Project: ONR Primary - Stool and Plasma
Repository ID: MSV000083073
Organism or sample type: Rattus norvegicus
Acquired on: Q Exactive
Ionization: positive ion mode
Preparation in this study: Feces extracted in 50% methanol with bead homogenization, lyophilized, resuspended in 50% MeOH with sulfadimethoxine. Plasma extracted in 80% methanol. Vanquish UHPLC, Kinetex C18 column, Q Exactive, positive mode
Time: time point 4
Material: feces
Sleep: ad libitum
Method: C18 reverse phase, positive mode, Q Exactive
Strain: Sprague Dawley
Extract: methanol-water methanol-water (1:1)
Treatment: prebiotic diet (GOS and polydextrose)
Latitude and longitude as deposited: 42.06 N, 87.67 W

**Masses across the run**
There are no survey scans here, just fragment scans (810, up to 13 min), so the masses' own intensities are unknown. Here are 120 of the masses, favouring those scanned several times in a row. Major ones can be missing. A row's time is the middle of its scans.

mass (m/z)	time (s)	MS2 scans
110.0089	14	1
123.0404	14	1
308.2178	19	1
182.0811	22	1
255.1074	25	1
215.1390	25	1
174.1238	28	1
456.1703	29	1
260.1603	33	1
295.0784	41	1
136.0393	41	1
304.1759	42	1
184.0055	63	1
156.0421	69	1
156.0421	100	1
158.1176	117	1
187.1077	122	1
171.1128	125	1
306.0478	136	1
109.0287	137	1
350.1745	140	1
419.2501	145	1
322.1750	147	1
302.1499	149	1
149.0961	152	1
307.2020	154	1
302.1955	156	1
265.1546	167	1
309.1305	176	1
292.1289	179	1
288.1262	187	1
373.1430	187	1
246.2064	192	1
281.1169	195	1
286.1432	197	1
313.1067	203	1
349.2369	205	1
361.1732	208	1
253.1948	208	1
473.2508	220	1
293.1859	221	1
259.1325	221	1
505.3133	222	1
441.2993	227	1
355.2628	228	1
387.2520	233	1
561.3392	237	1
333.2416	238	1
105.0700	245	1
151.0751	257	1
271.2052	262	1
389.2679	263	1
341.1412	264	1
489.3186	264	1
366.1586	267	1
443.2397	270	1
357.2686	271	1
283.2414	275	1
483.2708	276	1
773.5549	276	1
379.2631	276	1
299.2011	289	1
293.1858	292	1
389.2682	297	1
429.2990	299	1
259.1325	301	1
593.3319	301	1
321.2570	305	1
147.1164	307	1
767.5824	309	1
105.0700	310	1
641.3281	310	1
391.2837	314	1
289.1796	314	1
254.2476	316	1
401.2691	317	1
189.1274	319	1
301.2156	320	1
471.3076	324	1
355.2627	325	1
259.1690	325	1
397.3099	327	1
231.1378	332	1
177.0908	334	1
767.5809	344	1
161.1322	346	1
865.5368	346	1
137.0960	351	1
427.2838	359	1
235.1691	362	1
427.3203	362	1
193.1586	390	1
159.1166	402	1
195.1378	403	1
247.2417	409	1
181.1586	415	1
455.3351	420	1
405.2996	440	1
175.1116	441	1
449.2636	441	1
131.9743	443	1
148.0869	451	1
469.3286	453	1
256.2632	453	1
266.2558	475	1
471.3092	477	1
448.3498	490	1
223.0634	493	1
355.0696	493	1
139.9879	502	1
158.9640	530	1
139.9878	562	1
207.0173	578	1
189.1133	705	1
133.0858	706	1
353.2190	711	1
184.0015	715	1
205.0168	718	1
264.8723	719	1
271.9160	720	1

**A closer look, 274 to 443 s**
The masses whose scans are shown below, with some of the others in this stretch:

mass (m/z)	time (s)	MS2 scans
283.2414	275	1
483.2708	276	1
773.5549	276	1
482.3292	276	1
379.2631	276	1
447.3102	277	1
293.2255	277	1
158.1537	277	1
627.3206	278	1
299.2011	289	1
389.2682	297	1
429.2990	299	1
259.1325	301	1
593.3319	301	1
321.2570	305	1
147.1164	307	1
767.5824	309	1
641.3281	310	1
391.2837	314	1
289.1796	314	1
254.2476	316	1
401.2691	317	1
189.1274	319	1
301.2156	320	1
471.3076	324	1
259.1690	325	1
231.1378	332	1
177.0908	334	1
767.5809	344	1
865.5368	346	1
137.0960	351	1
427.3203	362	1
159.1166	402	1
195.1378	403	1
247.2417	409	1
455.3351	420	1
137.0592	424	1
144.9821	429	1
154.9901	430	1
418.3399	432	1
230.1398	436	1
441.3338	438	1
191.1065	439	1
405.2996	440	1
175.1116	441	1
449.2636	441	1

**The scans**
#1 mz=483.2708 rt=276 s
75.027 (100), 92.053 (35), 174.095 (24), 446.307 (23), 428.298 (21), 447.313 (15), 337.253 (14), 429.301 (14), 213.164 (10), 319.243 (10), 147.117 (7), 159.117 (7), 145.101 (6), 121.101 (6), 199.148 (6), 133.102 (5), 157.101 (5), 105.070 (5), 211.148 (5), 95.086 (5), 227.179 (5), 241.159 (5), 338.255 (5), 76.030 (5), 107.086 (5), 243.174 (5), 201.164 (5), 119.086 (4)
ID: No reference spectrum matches. Formula: undetermined. Low-mass fragments fit 159.117 C12H15+, 157.101 C12H13+, 147.117 C11H15+, 145.101 C11H13+, 133.102 C10H13+, 121.101 C9H13+, 105.070 C8H9+, 95.086 C7H11+.

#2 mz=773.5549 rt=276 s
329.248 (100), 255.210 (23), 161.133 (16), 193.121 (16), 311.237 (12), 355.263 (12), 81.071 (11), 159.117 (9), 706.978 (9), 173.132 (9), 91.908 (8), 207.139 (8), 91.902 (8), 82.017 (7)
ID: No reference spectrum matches. Formula: undetermined. Low-mass fragments fit 173.132 C13H17+, 161.133 C12H17+, 159.117 C12H15+, 81.071 C6H9+.

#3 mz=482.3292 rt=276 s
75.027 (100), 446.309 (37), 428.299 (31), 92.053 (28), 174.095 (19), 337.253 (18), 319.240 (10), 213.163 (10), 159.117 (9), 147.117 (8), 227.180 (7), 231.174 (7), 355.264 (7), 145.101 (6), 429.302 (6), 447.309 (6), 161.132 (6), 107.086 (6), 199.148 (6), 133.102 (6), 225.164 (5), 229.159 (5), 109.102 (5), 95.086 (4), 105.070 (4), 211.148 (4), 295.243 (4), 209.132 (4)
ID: Tentatively CSCCNC(=O)CCC(C)C1CCC2C3C(O)CC4CC(O)CCC4(C)C3CC(O)C12C or a related isomer (C27H47NO4S, [M+H]+). Class: Steroids and steroid derivatives.
Fragment ions: 75.027: C3H7S+; 92.053: C3H10NS+; 95.086: C7H11+; 105.070: C8H9+; 107.086: C8H11+; 109.102: C8H13+; 133.102: C10H13+; 145.101: C11H13+; 147.117: C11H15+; 159.117: C12H15+; 161.132: C12H17+; 174.095: C8H16NOS+; 199.148: C15H19+; 211.148: C16H19+; 213.163: C16H21+; 225.164: C17H21+; 227.180: C17H23+; 229.159: C16H21O+; 231.174: C16H23O+; 337.253: C24H33O+; 355.264: C24H35O2+; 428.299: C27H42NOS+; 446.309: C27H44NO2S+
Ranked candidates for C27H47NO4S [M+H]+: CSCCNC(=O)CCC(C)C1CCC2C3C(O)CC4CC(O)CCC4(C)C3CC(O)C12C: 0.36; CSCCNC(=O)CCC(C)C1CCC2C3C(O)C(O)C4CC(O)CCC4(C)C3CCC12C: 0.14; CSCCNC(=O)CCC(C)C1C(O)CC2C3C(O)CC4CC(O)CCC4(C)C3CCC21C (in silico): 0.03; none of these: 0.47

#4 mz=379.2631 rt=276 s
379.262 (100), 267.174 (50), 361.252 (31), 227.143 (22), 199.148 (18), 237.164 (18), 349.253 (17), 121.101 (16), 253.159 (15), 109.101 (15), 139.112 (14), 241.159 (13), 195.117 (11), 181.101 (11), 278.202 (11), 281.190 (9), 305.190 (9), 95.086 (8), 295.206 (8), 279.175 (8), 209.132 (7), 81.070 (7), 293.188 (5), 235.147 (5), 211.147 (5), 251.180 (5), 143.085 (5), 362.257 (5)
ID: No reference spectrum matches. Formula: undetermined. Mass differences fit CH2O to 349.253. Low-mass fragments fit 143.085 C11H11+, 139.112 C9H15O+, 121.101 C9H13+, 109.101 C8H13+, 95.086 C7H11+, 81.070 C6H9+.

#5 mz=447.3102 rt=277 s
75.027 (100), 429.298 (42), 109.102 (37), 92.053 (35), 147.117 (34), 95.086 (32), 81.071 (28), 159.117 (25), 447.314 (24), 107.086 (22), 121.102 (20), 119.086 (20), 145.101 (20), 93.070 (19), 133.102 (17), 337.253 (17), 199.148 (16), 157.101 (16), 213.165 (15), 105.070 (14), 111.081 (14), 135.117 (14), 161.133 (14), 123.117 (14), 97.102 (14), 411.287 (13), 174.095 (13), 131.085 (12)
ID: Ion formula probably C27H43O5+.
Fragment ions: 81.071: C6H9+; 93.070: C7H9+; 95.086: C7H11+; 97.102: C7H13+; 105.070: C8H9+; 107.086: C8H11+; 109.102: C8H13+; 111.081: C7H11O+; 119.086: C9H11+; 121.102: C9H13+; 123.117: C9H15+; 131.085: C10H11+; 133.102: C10H13+; 135.117: C10H15+; 145.101: C11H13+; 147.117: C11H15+; 157.101: C12H13+; 159.117: C12H15+; 161.133: C12H17+; 199.148: C15H19+; 213.165: C16H21+; 337.253: C24H33O+; 447.314: precursor

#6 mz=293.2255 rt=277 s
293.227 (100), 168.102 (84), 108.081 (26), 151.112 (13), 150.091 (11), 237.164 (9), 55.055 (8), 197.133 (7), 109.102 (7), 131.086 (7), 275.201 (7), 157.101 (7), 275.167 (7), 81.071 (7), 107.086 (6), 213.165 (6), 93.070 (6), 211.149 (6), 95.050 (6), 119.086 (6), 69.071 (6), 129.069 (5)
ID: Ion formula probably C22H29+. This ion alone may not settle the call. Much of the strong signal is not assigned to this ion.

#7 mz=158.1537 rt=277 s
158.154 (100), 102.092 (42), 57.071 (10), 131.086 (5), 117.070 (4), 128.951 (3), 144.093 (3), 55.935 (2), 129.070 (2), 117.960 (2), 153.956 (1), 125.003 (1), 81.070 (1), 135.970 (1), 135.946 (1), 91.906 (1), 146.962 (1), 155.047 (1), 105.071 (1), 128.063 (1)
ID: Ion C9H20NO+, likely [M+H]+ of C9H19NO; structure open. A better scan would help confirm this.
Fragment ions: 57.071: C4H9+; 102.092: C5H12NO+; 158.154: precursor

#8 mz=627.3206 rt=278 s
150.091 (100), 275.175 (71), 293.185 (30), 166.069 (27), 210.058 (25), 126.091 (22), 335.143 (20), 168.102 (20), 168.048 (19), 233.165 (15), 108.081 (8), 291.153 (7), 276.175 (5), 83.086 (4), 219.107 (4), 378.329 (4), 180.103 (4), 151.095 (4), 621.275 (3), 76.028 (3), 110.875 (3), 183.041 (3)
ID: Ion C33H47N4O6S+, likely [M+H]+ of C33H46N4O6S; structure open.
Fragment ions: 83.086: C6H11+; 108.081: C7H10N+; 126.091: C7H12NO+; 150.091: C9H12NO+; 166.069: C9H12NS+; 168.048: C8H10NOS+; 168.102: C9H14NO2+; 210.058: C10H12NO2S+; 233.165: C14H21N2O+; 275.175: C16H23N2O2+; 291.153: C16H23N2OS+; 293.185: C16H25N2O3+

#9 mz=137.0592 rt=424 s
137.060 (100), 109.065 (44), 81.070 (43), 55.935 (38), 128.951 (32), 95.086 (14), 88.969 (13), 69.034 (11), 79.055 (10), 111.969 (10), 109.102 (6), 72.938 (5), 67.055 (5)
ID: Ion formula C8H9O2+; adduct and structure open.

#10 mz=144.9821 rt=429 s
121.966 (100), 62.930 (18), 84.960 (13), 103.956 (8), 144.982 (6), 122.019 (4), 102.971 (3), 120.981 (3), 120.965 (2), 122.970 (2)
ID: Likely iron adduct ion: FeC3H7NO2+.

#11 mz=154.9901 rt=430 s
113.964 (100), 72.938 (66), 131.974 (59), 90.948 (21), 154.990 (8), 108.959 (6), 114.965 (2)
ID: Reads as inorganic or metal-containing ion.

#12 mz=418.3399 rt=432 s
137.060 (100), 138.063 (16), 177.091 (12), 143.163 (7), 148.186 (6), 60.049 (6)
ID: Ion formula probably C27H45O3+. The selected precursor is its M+1 isotope peak.

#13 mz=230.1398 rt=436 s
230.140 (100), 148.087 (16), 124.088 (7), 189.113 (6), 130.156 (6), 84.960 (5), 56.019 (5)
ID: Ion formula C12H16N5+; adduct and structure open. A better scan would help confirm this.
Fragment ions: 124.088: C6H10N3+; 148.087: C8H10N3+; 189.113: C10H13N4+; 230.140: precursor

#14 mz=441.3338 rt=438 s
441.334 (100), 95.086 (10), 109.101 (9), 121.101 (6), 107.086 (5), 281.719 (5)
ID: Ion formula probably C27H46NaO3+.
Fragment ions: 95.086: C7H11+; 107.086: C8H11+; 109.101: C8H13+; 121.101: C9H13+; 441.334: precursor
Ranked candidates for C27H46O3 [M+Na]+: cholestan-6-oxo-3,5-diol (LMST01010126), CC(C)CCCC(C)C1CCC2C3CC(=O)C4(O)CC(O)CCC4(C)C3CCC12C: 0.26; C=C1CCC(O)CC1=CC(O)C1(O)CCCC2(C)C(C(C)CCCC(C)C)CCC21: 0.07; none of these: 0.67

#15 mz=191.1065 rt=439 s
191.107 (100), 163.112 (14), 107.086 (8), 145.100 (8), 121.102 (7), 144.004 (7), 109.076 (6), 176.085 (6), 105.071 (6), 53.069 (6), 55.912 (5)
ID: Ion C12H15O2+, likely [M+H]+ of C12H14O2; structure open.

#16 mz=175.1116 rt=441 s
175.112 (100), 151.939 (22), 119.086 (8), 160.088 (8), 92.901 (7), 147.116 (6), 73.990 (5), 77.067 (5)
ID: Ion formula probably C12H15O+.

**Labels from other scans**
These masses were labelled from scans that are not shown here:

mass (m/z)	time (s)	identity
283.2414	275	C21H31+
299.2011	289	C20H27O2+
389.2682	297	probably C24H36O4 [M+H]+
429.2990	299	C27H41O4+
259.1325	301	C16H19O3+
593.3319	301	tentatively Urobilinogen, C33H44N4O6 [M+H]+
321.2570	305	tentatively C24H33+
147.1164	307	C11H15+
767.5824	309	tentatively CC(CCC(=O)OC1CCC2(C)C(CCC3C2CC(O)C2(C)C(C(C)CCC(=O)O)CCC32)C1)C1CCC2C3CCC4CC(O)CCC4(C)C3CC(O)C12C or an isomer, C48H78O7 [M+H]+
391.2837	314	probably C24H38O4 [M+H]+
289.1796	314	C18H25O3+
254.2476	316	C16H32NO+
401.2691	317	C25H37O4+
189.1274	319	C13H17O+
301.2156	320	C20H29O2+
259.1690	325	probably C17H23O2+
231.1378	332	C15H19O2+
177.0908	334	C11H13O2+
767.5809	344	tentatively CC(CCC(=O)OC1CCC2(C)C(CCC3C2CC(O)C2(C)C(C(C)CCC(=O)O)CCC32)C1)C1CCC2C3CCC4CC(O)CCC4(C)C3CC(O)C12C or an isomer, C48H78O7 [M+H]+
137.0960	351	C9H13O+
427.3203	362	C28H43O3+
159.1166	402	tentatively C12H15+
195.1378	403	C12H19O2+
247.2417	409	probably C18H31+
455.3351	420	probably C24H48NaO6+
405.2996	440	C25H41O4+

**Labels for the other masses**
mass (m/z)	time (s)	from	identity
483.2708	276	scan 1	no label
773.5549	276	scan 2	no label
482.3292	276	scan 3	tentatively CSCCNC(=O)CCC(C)C1CCC2C3C(O)CC4CC(O)CCC4(C)C3CC(O)C12C or an isomer, C27H47NO4S [M+H]+
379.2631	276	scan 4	no label
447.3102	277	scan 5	tentatively C27H43O5+
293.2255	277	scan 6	tentatively C22H29+ (the spectrum may be mixed)
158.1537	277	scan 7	probably C9H19NO [M+H]+
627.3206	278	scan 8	probably C33H46N4O6S [M+H]+
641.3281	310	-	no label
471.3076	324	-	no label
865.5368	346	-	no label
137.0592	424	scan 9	probably C8H9O2+
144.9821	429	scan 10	probably an iron adduct ion
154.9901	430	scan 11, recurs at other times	probably an inorganic or metal-containing ion (perhaps background, or a peak's tail)
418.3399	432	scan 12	perhaps an isotope peak of C27H45O3+
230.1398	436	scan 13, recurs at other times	probably C12H16N5+ (perhaps background, or a peak's tail)
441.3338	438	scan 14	tentatively C27H46NaO3+
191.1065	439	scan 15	probably C12H14O2 [M+H]+
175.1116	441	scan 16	tentatively C12H15O+
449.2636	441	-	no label